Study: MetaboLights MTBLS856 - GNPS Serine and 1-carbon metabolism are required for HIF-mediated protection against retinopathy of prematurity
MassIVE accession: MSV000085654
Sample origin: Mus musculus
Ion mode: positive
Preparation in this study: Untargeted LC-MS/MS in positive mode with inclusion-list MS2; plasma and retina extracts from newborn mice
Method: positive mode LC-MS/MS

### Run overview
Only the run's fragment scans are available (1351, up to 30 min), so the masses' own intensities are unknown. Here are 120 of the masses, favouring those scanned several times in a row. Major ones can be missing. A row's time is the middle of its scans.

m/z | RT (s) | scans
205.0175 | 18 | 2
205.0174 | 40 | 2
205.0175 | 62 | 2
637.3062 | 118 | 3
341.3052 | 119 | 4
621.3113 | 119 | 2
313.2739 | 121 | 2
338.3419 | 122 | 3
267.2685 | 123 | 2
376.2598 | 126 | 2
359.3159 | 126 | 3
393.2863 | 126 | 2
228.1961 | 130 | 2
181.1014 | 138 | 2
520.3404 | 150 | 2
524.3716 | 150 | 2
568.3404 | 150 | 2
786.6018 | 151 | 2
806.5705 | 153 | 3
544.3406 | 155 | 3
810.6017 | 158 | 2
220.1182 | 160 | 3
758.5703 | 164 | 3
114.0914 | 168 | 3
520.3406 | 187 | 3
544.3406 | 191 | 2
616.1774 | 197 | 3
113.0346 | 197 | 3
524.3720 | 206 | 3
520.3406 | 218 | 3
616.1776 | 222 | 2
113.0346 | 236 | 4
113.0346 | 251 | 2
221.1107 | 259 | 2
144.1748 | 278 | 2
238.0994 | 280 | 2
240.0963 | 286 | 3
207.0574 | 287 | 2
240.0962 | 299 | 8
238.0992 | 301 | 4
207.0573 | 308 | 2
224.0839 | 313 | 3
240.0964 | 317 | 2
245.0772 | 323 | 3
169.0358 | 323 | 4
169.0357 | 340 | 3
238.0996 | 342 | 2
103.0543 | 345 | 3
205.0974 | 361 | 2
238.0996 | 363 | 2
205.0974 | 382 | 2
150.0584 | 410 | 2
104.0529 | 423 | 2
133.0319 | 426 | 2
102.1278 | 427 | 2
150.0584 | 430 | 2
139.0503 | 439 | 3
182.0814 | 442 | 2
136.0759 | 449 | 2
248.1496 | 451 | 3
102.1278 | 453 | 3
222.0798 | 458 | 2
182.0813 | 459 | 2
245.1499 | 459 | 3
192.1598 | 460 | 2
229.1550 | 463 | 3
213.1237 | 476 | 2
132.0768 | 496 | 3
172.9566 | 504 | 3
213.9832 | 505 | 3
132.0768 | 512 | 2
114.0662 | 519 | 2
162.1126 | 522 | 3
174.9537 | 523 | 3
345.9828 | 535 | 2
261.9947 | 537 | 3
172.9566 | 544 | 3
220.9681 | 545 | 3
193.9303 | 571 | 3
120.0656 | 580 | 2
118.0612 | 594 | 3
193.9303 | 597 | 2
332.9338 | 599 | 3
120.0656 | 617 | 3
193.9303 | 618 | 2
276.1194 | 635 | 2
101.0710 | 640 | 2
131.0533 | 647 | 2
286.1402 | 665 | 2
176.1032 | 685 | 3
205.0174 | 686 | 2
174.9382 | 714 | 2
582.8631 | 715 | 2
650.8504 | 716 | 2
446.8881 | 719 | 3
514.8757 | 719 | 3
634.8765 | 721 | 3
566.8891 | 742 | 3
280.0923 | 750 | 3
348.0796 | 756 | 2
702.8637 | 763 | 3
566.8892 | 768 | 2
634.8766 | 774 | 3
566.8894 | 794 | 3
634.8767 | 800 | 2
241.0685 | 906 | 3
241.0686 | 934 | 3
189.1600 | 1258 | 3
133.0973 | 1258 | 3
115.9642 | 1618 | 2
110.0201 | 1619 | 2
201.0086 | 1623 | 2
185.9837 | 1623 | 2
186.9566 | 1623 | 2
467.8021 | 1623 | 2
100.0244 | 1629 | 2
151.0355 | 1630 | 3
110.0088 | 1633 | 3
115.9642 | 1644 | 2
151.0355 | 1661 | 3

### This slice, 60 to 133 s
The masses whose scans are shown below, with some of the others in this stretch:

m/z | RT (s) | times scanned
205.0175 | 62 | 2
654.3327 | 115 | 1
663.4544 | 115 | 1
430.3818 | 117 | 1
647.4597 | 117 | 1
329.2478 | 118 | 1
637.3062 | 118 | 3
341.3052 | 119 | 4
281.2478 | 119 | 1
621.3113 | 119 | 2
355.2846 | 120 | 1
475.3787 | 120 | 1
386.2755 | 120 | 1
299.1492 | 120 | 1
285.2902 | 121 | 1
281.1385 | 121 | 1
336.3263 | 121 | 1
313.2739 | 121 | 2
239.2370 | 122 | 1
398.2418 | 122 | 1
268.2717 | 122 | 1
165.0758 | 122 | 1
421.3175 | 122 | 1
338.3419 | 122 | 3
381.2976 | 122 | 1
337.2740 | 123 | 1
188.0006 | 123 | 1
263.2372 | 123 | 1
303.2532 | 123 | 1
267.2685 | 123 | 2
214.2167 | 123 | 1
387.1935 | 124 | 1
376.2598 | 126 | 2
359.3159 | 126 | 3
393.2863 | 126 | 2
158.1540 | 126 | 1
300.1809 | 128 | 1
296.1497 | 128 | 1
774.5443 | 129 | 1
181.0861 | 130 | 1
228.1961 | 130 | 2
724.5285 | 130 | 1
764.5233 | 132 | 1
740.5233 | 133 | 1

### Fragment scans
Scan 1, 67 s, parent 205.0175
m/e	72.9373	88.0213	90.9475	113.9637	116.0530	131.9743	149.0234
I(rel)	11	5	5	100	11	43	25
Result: Reads as inorganic or metal-containing ion.

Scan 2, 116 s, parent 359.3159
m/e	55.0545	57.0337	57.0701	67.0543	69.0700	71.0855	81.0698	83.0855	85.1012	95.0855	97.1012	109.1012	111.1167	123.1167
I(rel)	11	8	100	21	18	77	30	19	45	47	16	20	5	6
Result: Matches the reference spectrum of MG 18:0: C21H42O4, ion [M+H]+. Class: monoacylglycerol.
Annotated peaks:
123.1167 = C9H15+
111.1167 = C8H15+
109.1012 = C8H13+
97.1012 = C7H13+
95.0855 = C7H11+
85.1012 = C6H13+
83.0855 = C6H11+
81.0698 = C6H9+
71.0855 = C5H11+
69.0700 = C5H9+
67.0543 = C5H7+
57.0701 = C4H9+
57.0337 = C3H5O+
55.0545 = C4H7+

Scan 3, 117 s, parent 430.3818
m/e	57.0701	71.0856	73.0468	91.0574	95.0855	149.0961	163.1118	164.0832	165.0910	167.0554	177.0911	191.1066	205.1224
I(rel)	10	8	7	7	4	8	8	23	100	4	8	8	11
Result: Low-mass fragments fit 165.0910 C10H13O2+, 163.1118 C11H15O+, 149.0961 C10H13O+, 71.0856 C5H11+, 57.0701 C4H9+. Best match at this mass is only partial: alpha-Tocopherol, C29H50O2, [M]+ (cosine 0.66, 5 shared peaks).

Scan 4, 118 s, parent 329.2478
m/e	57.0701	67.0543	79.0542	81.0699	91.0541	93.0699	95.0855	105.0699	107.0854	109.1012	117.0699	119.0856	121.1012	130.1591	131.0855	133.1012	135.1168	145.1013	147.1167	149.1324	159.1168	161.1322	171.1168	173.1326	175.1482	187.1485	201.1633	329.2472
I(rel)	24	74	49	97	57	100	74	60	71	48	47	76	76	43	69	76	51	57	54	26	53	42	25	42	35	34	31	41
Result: Ion formula C22H33O2+; adduct and structure open. Likely class: Fatty Acyls.
Annotated peaks:
329.2472 = C22H33O2+ (precursor)
201.1633 = C15H21+
187.1485 = C14H19+
175.1482 = C13H19+
173.1326 = C13H17+
171.1168 = C13H15+
161.1322 = C12H17+
159.1168 = C12H15+
149.1324 = C11H17+
147.1167 = C11H15+
145.1013 = C11H13+
135.1168 = C10H15+
133.1012 = C10H13+
131.0855 = C10H11+
121.1012 = C9H13+
119.0856 = C9H11+
117.0699 = C9H9+
109.1012 = C8H13+
107.0854 = C8H11+
105.0699 = C8H9+
95.0855 = C7H11+
93.0699 = C7H9+
91.0541 = C7H7+
81.0699 = C6H9+
79.0542 = C6H7+
67.0543 = C5H7+
57.0701 = C4H9+

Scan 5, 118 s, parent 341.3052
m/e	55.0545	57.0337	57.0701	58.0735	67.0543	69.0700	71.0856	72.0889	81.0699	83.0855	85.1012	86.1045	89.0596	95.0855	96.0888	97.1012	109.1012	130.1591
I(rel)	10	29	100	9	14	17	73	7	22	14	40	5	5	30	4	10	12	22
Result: [M+H-H2O]+ of MG 18:0, C21H42O4.
Annotated peaks:
109.1012 = C8H13+
97.1012 = C7H13+
95.0855 = C7H11+
85.1012 = C6H13+
83.0855 = C6H11+
81.0699 = C6H9+
71.0856 = C5H11+
69.0700 = C5H9+
67.0543 = C5H7+
57.0701 = C4H9+
57.0337 = C3H5O+
55.0545 = C4H7+

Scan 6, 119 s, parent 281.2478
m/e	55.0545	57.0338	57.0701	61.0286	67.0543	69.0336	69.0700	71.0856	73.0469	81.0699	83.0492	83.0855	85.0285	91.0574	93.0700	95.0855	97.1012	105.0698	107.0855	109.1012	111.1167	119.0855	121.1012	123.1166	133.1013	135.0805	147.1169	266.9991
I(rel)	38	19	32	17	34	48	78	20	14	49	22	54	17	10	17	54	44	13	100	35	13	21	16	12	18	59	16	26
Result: Ion formula C18H33O2+; adduct and structure open.
Annotated peaks:
147.1169 = C11H15+
135.0805 = C9H11O+
133.1013 = C10H13+
123.1166 = C9H15+
121.1012 = C9H13+
119.0855 = C9H11+
111.1167 = C8H15+
109.1012 = C8H13+
107.0855 = C8H11+
105.0698 = C8H9+
97.1012 = C7H13+
95.0855 = C7H11+
93.0700 = C7H9+
85.0285 = C4H5O2+
83.0855 = C6H11+
83.0492 = C5H7O+
81.0699 = C6H9+
71.0856 = C5H11+
69.0700 = C5H9+
69.0336 = C4H5O+
67.0543 = C5H7+
61.0286 = C2H5O2+
57.0701 = C4H9+
57.0338 = C3H5O+
55.0545 = C4H7+

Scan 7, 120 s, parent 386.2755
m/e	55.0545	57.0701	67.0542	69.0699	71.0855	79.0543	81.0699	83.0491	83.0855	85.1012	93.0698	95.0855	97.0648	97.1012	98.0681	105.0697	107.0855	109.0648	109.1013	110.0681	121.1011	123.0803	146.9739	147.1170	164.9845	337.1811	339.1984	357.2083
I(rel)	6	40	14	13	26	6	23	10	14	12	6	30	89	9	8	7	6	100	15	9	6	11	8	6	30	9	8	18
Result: Low-mass fragments fit 147.1170 C11H15+, 123.0803 C8H11O+, 121.1011 C9H13+, 109.1013 C8H13+, 109.0648 C7H9O+, 107.0855 C8H11+, 105.0697 C8H9+, 97.1012 C7H13+, 97.0648 C6H9O+, 95.0855 C7H11+, 93.0698 C7H9+, 85.1012 C6H13+, 83.0855 C6H11+, 83.0491 C5H7O+, 81.0699 C6H9+, 79.0543 C6H7+, 71.0855 C5H11+, 69.0699 C5H9+, 67.0542 C5H7+, 57.0701 C4H9+, 55.0545 C4H7+.

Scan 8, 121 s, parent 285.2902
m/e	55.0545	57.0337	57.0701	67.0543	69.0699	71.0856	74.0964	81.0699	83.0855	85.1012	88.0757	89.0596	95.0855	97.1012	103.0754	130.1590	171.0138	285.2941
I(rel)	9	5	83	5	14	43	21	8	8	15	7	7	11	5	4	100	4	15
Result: [M+H]+ of C17H36N2O; best candidate, uncertain: 1,1,3,3-Tetrabutylurea, CCCCN(CCCC)C(O)=[N+](CCCC)CCCC.
Annotated peaks:
130.1590 = C8H20N+
97.1012 = C7H13+
95.0855 = C7H11+
88.0757 = C4H10NO+
85.1012 = C6H13+
83.0855 = C6H11+
81.0699 = C6H9+
74.0964 = C4H12N+
71.0856 = C5H11+
69.0699 = C5H9+
67.0543 = C5H7+
57.0701 = C4H9+
57.0337 = C3H5O+
55.0545 = C4H7+
Chance of each structure for C17H37N2O [M+H]+:
1,1,3,3-Tetrabutylurea, CCCCN(CCCC)C(O)=[N+](CCCC)CCCC 66%
something else 34%

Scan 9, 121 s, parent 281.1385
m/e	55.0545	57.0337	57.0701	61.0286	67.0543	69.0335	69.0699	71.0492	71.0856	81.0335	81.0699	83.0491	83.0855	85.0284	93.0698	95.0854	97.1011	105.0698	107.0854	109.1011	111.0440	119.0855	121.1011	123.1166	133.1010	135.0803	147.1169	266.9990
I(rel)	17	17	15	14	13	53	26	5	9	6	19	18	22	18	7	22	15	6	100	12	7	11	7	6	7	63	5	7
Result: Ion formula C15H21O5+; adduct and structure open.
Annotated peaks:
147.1169 = C11H15+
135.0803 = C9H11O+
133.1010 = C10H13+
123.1166 = C9H15+
121.1011 = C9H13+
119.0855 = C9H11+
111.0440 = C6H7O2+
109.1011 = C8H13+
107.0854 = C8H11+
105.0698 = C8H9+
97.1011 = C7H13+
95.0854 = C7H11+
93.0698 = C7H9+
85.0284 = C4H5O2+
83.0855 = C6H11+
83.0491 = C5H7O+
81.0699 = C6H9+
81.0335 = C5H5O+
71.0856 = C5H11+
71.0492 = C4H7O+
69.0699 = C5H9+
69.0335 = C4H5O+
67.0543 = C5H7+
61.0286 = C2H5O2+
57.0701 = C4H9+
57.0337 = C3H5O+
55.0545 = C4H7+
Chance of each structure for C15H22O6 [M+H-H2O]+:
Cc1ccc(C2OC(CO)C(O)C(C(O)CO)O2)cc1C 27%
Cc1ccc(C2OCC(O)C(C(O)C(O)CO)O2)cc1C 9%
Cc1ccc(C2OCC(O)C(C(O)C(O)CO)O2)c(C)c1 7%
something else 57%

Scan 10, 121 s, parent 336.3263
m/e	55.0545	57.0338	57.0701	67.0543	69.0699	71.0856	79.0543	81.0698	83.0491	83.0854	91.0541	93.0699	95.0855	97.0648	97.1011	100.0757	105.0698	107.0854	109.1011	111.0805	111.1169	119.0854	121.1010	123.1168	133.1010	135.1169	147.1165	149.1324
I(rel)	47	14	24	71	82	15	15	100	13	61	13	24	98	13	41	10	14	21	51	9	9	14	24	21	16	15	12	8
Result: Ion formula C22H42NO+; adduct and structure open.
Annotated peaks:
149.1324 = C11H17+
147.1165 = C11H15+
135.1169 = C10H15+
133.1010 = C10H13+
123.1168 = C9H15+
121.1010 = C9H13+
119.0854 = C9H11+
111.1169 = C8H15+
111.0805 = C7H11O+
109.1011 = C8H13+
107.0854 = C8H11+
105.0698 = C8H9+
100.0757 = C5H10NO+
97.1011 = C7H13+
97.0648 = C6H9O+
95.0855 = C7H11+
93.0699 = C7H9+
91.0541 = C7H7+
83.0854 = C6H11+
83.0491 = C5H7O+
81.0698 = C6H9+
79.0543 = C6H7+
71.0856 = C5H11+
69.0699 = C5H9+
67.0543 = C5H7+
57.0701 = C4H9+
57.0338 = C3H5O+
55.0545 = C4H7+

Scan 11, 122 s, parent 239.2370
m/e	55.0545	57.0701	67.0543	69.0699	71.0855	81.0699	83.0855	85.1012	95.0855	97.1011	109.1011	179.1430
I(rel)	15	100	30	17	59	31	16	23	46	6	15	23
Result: Ion formula C16H31O+; adduct and structure open. Likely class: Fatty Acyls.
Annotated peaks:
109.1011 = C8H13+
97.1011 = C7H13+
95.0855 = C7H11+
85.1012 = C6H13+
83.0855 = C6H11+
81.0699 = C6H9+
71.0855 = C5H11+
69.0699 = C5H9+
67.0543 = C5H7+
57.0701 = C4H9+
55.0545 = C4H7+

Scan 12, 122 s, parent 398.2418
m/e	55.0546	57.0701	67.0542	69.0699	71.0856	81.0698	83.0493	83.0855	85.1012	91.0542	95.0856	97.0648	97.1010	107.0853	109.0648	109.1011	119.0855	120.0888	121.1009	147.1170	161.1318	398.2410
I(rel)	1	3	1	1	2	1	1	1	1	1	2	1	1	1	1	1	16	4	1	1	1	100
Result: [M+Na]+ of C21H33N3O3; best candidate, uncertain: CC(C)(C)C(=O)Nc1cc(NC(=O)C(C)(C)C)cc(NC(=O)C(C)(C)C)c1. Likely class: Benzene and substituted derivatives. This ion alone may not settle the call.
Annotated peaks:
398.2410 = C21H33N3NaO3+ (precursor)
161.1318 = C12H17+
147.1170 = C11H15+
121.1009 = C9H13+
119.0855 = C9H11+
109.1011 = C8H13+
109.0648 = C7H9O+
107.0853 = C8H11+
97.1010 = C7H13+
97.0648 = C6H9O+
95.0856 = C7H11+
91.0542 = C7H7+
85.1012 = C6H13+
83.0855 = C6H11+
83.0493 = C5H7O+
81.0698 = C6H9+
71.0856 = C5H11+
69.0699 = C5H9+
67.0542 = C5H7+
57.0701 = C4H9+
55.0546 = C4H7+

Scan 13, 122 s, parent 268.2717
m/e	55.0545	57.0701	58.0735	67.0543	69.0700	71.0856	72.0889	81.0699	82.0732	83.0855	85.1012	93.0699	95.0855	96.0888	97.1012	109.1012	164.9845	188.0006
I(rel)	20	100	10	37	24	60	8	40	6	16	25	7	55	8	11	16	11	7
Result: Ion formula C18H35O+; adduct and structure open. What was isolated is the M+1 isotope of that ion.

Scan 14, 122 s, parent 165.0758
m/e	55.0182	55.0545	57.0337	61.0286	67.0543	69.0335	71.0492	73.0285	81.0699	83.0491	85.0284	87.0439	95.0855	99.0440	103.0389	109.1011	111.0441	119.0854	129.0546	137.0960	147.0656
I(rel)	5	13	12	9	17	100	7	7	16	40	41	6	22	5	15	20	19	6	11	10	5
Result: Ion formula C6H13O5+; adduct and structure open.
Annotated peaks:
147.0656 = C6H11O4+ loss of H2O
129.0546 = C6H9O3+ loss of 2 H2O
111.0441 = C6H7O2+ loss of 3 H2O
103.0389 = C4H7O3+ loss of C2H6O2
99.0440 = C5H7O2+
87.0439 = C4H7O2+ loss of C2H6O3
85.0284 = C4H5O2+
83.0491 = C5H7O+
73.0285 = C3H5O2+ loss of C3H8O3
71.0492 = C4H7O+ loss of C2H6O4
69.0335 = C4H5O+
67.0543 = C5H7+
61.0286 = C2H5O2+
57.0337 = C3H5O+
55.0545 = C4H7+
55.0182 = C3H3O+

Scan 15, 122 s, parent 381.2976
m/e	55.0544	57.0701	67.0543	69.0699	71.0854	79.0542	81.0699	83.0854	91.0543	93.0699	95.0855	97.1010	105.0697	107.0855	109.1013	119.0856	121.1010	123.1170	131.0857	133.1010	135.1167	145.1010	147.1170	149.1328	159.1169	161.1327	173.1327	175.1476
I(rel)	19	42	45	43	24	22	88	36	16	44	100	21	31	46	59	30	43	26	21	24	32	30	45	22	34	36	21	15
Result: Elutes with scan 2, and the two masses fit one molecule, C21H42O4, as [M+H]+ there and [M+Na]+ here. Likely the lipid MG 18:0 (C21H42O4, [M+Na]+). This ion alone may not settle the call.
Annotated peaks:
175.1476 = C13H19+
173.1327 = C13H17+
161.1327 = C12H17+
159.1169 = C12H15+
149.1328 = C11H17+
147.1170 = C11H15+
145.1010 = C11H13+
135.1167 = C10H15+
133.1010 = C10H13+
131.0857 = C10H11+
123.1170 = C9H15+
121.1010 = C9H13+
119.0856 = C9H11+
109.1013 = C8H13+
107.0855 = C8H11+
105.0697 = C8H9+
97.1010 = C7H13+
95.0855 = C7H11+
93.0699 = C7H9+
91.0543 = C7H7+
83.0854 = C6H11+
81.0699 = C6H9+
79.0542 = C6H7+
71.0854 = C5H11+
69.0699 = C5H9+
67.0543 = C5H7+
57.0701 = C4H9+
55.0544 = C4H7+

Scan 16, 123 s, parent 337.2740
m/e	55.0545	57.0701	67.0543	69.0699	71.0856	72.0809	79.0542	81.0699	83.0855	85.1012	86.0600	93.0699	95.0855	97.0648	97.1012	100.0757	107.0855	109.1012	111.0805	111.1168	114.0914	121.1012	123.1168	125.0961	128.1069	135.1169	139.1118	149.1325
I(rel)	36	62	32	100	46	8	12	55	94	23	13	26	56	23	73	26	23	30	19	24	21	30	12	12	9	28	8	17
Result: Ion formula C21H37O3+; adduct and structure open.
Annotated peaks:
149.1325 = C11H17+
139.1118 = C9H15O+
135.1169 = C10H15+
125.0961 = C8H13O+
123.1168 = C9H15+
121.1012 = C9H13+
111.1168 = C8H15+
111.0805 = C7H11O+
109.1012 = C8H13+
107.0855 = C8H11+
97.1012 = C7H13+
97.0648 = C6H9O+
95.0855 = C7H11+
93.0699 = C7H9+
85.1012 = C6H13+
83.0855 = C6H11+
81.0699 = C6H9+
79.0542 = C6H7+
71.0856 = C5H11+
69.0699 = C5H9+
67.0543 = C5H7+
57.0701 = C4H9+
55.0545 = C4H7+

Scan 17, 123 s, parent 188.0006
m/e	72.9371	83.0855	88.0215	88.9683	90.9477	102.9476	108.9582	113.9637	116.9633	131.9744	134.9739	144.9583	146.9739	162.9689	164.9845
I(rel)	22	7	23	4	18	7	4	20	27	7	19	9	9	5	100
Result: Reads as inorganic or metal-containing ion.

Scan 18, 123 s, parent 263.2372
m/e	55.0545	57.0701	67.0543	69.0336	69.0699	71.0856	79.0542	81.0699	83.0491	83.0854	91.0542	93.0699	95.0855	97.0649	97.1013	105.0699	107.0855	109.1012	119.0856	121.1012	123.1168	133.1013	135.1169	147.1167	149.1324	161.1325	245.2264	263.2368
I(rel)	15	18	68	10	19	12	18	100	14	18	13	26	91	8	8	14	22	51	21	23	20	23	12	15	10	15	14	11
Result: Ion formula C18H31O+; adduct and structure open. Likely class: Fatty Acyls.
Annotated peaks:
263.2368 = C18H31O+ (precursor)
245.2264 = C18H29+ loss of H2O
161.1325 = C12H17+
149.1324 = C11H17+
147.1167 = C11H15+
135.1169 = C10H15+
133.1013 = C10H13+
123.1168 = C9H15+
121.1012 = C9H13+
119.0856 = C9H11+
109.1012 = C8H13+
107.0855 = C8H11+
105.0699 = C8H9+
97.1013 = C7H13+
97.0649 = C6H9O+
95.0855 = C7H11+
93.0699 = C7H9+
91.0542 = C7H7+
83.0854 = C6H11+
83.0491 = C5H7O+
81.0699 = C6H9+
79.0542 = C6H7+
71.0856 = C5H11+
69.0699 = C5H9+
69.0336 = C4H5O+
67.0543 = C5H7+
57.0701 = C4H9+
55.0545 = C4H7+

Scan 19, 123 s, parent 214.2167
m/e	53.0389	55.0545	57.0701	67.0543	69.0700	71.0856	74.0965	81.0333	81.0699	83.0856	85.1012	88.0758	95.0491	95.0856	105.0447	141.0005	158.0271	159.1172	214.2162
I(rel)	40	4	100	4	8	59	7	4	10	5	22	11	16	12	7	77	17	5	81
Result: Likely formula C13H27NO ([M+H]+, ion C13H28NO+).
Annotated peaks:
214.2162 = C13H28NO+ (precursor)
95.0856 = C7H11+
88.0758 = C4H10NO+
85.1012 = C6H13+
83.0856 = C6H11+
81.0699 = C6H9+
74.0965 = C4H12N+
71.0856 = C5H11+
69.0700 = C5H9+
67.0543 = C5H7+
57.0701 = C4H9+
55.0545 = C4H7+
53.0389 = C4H5+

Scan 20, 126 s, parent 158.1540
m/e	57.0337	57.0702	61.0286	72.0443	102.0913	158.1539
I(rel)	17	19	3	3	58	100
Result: Likely formula C9H19NO ([M+H]+, ion C9H20NO+).
Annotated peaks:
158.1539 = C9H20NO+ (precursor)
102.0913 = C5H12NO+ loss of C4H8
72.0443 = C3H6NO+ loss of C6H14
57.0702 = C4H9+
57.0337 = C3H5O+

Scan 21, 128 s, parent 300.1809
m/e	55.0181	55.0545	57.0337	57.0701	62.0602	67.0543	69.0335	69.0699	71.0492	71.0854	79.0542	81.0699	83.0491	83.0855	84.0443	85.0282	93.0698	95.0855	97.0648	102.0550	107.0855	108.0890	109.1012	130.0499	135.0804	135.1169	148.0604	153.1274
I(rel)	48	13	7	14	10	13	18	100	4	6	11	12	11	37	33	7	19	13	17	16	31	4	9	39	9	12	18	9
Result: Ion formula C15H26NO5+; adduct and structure open. Likely class: Carboxylic acids and derivatives.
Annotated peaks:
153.1274 = C10H17O+
148.0604 = C5H10NO4+
135.1169 = C10H15+
135.0804 = C9H11O+
130.0499 = C5H8NO3+
109.1012 = C8H13+
107.0855 = C8H11+
102.0550 = C4H8NO2+
97.0648 = C6H9O+
95.0855 = C7H11+
93.0698 = C7H9+
85.0282 = C4H5O2+
84.0443 = C4H6NO+
83.0855 = C6H11+
83.0491 = C5H7O+
81.0699 = C6H9+
79.0542 = C6H7+
71.0854 = C5H11+
71.0492 = C4H7O+
69.0699 = C5H9+
69.0335 = C4H5O+
67.0543 = C5H7+
62.0602 = C2H8NO+
57.0701 = C4H9+
57.0337 = C3H5O+
55.0545 = C4H7+
55.0181 = C3H3O+

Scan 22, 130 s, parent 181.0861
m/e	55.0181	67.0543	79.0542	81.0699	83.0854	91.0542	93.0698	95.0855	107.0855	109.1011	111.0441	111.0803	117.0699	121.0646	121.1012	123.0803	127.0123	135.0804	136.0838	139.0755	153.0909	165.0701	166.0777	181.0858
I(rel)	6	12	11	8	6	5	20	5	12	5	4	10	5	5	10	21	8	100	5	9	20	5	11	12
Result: Ion formula C10H13O3+; adduct and structure open.
Annotated peaks:
181.0858 = C10H13O3+ (precursor)
153.0909 = C9H13O2+ loss of CO
139.0755 = C8H11O2+ loss of C2H2O
135.0804 = C9H11O+ loss of CH2O2
123.0803 = C8H11O+ loss of C2H2O2
121.0646 = C8H9O+ loss of C2H4O2
117.0699 = C9H9+ loss of CH2O2 + H2O
111.0803 = C7H11O+ loss of C3H2O2
111.0441 = C6H7O2+ loss of C4H6O
109.1011 = C8H13+ loss of C2O3
107.0855 = C8H11+ loss of C2H2O3
95.0855 = C7H11+ loss of C3H2O3
93.0698 = C7H9+ loss of C3H4O3
91.0542 = C7H7+ loss of C3H6O3
83.0854 = C6H11+ loss of C4H2O3
81.0699 = C6H9+
79.0542 = C6H7+
67.0543 = C5H7+
55.0181 = C3H3O+

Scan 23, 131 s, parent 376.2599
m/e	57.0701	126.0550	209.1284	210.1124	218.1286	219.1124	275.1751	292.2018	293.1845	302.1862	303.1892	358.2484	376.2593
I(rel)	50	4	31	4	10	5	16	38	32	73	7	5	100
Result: Elutes with scan 12, and together they fit one molecule, C21H33N3O3, as [M+Na]+ there and [M+H]+ here. The ion is then C21H34N3O3+.
Annotated peaks:
376.2593 = C21H34N3O3+ (precursor)
358.2484 = C21H32N3O2+ loss of H2O
302.1862 = C17H24N3O2+ loss of C4H10O
292.2018 = C16H26N3O2+ loss of C5H8O
275.1751 = C16H23N2O2+
219.1124 = C12H15N2O2+
218.1286 = C12H16N3O+
210.1124 = C11H16NO3+
209.1284 = C11H17N2O2+
126.0550 = C6H8NO2+
57.0701 = C4H9+

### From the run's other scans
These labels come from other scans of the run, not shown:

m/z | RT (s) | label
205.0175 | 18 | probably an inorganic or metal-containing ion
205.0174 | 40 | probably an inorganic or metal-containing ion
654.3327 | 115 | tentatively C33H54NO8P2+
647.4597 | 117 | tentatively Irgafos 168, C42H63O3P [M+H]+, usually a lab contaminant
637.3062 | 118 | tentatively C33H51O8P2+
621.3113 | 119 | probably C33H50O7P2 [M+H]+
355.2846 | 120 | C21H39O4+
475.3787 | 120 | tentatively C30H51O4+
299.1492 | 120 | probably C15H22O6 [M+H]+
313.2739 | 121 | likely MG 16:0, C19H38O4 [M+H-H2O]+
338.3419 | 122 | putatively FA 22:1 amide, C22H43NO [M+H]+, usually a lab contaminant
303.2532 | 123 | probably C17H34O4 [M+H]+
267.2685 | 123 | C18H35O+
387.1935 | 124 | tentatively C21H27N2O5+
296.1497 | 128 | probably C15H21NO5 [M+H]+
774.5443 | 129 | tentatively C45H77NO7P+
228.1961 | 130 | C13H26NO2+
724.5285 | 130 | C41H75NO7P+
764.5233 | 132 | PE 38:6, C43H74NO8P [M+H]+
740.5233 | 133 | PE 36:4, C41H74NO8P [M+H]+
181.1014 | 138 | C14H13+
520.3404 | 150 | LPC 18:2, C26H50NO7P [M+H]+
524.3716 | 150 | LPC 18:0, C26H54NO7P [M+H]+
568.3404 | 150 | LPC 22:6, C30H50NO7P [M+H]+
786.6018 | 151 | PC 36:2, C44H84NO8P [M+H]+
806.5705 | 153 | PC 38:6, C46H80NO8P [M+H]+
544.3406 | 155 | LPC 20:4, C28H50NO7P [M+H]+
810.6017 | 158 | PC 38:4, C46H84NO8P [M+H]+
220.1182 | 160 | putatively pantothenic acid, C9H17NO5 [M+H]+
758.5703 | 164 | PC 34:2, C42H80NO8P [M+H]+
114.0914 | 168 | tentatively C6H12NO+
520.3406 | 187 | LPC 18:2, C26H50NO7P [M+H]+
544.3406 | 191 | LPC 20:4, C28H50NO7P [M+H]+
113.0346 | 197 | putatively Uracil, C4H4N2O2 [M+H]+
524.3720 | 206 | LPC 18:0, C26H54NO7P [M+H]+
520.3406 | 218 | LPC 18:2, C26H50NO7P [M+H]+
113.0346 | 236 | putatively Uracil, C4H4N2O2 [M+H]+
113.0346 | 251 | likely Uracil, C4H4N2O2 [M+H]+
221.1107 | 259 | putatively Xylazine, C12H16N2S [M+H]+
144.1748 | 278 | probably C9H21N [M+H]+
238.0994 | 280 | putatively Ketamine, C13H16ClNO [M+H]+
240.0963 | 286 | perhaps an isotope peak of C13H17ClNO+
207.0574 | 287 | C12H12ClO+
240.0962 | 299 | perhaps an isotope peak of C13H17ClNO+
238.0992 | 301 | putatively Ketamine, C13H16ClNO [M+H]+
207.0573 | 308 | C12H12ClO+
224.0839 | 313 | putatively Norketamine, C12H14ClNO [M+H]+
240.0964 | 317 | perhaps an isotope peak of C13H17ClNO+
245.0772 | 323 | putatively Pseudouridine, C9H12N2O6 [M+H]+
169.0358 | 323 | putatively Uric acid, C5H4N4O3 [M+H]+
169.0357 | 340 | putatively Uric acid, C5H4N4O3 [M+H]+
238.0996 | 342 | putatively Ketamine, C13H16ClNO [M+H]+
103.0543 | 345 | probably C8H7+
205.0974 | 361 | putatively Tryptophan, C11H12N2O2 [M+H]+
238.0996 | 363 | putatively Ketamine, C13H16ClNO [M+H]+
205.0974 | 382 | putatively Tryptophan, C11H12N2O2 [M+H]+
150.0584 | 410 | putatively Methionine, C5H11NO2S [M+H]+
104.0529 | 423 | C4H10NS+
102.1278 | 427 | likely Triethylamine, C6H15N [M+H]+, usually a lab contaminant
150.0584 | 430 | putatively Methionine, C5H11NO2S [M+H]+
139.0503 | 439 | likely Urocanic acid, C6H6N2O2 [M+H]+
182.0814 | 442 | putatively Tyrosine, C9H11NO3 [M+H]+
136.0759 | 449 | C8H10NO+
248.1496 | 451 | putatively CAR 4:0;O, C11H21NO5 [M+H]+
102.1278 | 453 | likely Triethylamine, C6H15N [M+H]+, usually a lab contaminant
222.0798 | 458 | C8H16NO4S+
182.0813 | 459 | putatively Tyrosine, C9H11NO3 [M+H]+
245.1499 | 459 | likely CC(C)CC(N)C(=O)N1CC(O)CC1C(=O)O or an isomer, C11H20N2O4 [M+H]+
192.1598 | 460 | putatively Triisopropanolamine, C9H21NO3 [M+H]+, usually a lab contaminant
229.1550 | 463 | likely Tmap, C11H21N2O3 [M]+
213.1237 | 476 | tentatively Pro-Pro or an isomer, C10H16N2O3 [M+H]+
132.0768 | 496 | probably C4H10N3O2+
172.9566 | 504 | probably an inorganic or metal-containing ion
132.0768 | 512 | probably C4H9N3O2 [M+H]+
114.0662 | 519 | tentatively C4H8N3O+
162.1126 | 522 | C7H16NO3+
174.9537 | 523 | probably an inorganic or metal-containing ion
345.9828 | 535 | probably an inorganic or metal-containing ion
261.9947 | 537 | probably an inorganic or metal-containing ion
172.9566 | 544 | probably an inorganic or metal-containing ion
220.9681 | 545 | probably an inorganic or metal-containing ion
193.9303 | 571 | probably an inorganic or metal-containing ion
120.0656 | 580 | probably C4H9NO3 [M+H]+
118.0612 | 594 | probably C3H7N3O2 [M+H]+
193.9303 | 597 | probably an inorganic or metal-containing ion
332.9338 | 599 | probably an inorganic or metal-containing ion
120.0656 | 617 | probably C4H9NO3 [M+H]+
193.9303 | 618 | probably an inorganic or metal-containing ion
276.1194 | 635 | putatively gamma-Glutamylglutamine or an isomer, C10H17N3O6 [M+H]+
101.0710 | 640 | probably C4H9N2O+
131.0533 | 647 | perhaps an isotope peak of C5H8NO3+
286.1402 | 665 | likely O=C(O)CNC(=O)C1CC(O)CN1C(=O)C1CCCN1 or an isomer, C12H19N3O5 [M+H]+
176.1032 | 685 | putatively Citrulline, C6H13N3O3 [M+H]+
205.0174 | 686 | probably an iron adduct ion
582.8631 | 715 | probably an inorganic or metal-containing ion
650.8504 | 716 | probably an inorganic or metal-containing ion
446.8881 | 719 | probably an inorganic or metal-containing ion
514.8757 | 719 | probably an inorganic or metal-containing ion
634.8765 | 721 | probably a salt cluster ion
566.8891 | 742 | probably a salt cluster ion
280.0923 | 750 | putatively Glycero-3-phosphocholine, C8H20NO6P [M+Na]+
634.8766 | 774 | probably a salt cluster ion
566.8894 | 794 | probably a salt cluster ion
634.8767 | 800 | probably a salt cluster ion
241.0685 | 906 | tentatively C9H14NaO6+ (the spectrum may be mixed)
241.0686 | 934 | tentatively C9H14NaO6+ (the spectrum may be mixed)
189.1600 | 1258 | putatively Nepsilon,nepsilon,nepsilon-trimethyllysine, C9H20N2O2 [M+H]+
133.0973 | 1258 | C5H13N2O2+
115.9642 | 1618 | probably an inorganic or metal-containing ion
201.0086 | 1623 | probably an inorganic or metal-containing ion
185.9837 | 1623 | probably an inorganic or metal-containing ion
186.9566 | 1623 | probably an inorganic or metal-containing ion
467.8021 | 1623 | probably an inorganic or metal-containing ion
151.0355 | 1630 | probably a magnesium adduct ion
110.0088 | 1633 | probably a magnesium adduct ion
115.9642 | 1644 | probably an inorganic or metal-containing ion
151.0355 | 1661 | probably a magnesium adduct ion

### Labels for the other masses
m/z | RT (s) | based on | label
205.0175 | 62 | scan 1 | probably an inorganic or metal-containing ion
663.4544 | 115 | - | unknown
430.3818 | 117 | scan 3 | unknown
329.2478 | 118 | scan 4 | C22H33O2+
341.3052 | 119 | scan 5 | MG 18:0, C21H42O4 [M+H-H2O]+
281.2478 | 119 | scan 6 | C18H33O2+
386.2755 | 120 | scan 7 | unknown
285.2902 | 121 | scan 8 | tentatively 1,1,3,3-Tetrabutylurea, C17H36N2O [M+H]+, usually a lab contaminant
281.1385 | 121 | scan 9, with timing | probably [M+H-H2O]+ of the molecule that gives 299.1492 (C15H22O6)
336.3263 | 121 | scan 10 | C22H42NO+
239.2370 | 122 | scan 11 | C16H31O+
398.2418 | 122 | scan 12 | tentatively CC(C)(C)C(=O)Nc1cc(NC(=O)C(C)(C)C)cc(NC(=O)C(C)(C)C)c1, C21H33N3O3 [M+Na]+, usually a lab contaminant
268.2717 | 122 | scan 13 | perhaps an isotope peak of C18H35O+
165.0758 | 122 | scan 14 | C6H13O5+
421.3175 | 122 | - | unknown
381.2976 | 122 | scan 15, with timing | probably [M+Na]+ of the molecule that gives 359.3159 (putatively MG 18:0)
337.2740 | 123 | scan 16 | C21H37O3+
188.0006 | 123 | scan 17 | probably an inorganic or metal-containing ion
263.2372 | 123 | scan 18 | C18H31O+
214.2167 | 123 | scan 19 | probably C13H27NO [M+H]+
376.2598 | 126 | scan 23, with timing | probably [M+H]+ of the molecule that gives 398.2418 (C21H33N3O3), usually a lab contaminant
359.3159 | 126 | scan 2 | putatively MG 18:0, C21H42O4 [M+H]+
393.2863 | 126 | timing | probably [M+NH4]+ of the molecule that gives 398.2418 (C21H33N3O3), usually a lab contaminant
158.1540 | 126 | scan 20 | probably C9H19NO [M+H]+
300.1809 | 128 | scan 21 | C15H26NO5+
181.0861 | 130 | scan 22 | C10H13O3+
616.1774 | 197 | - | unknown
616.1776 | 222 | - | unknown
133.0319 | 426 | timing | probably [M+H-NH3]+ of the molecule that gives 150.0584 (putatively Methionine)
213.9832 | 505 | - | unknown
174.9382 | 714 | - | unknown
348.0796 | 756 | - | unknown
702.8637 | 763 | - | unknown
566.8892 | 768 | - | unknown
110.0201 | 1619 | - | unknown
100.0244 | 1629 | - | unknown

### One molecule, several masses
- At 120 s, 2 masses probably come from one molecule, C15H22O6: 299.1492 [M+H]+ and 281.1385 [M+H-H2O]+.
- At 122 s, 3 masses probably come from one molecule, tentatively CC(C)(C)C(=O)Nc1cc(NC(=O)C(C)(C)C)cc(NC(=O)C(C)(C)C)c1 (C21H33N3O3), usually a lab contaminant: 398.2418 [M+Na]+, 376.2598 [M+H]+ and 393.2863 [M+NH4]+.
- At 126 s, 2 masses probably come from one molecule, putatively MG 18:0 (C21H42O4): 359.3159 [M+H]+ and 381.2976 [M+Na]+.
- At 430 s, 2 masses probably come from one molecule, putatively Methionine (C5H11NO2S): 150.0584 [M+H]+ and 133.0319 [M+H-NH3]+.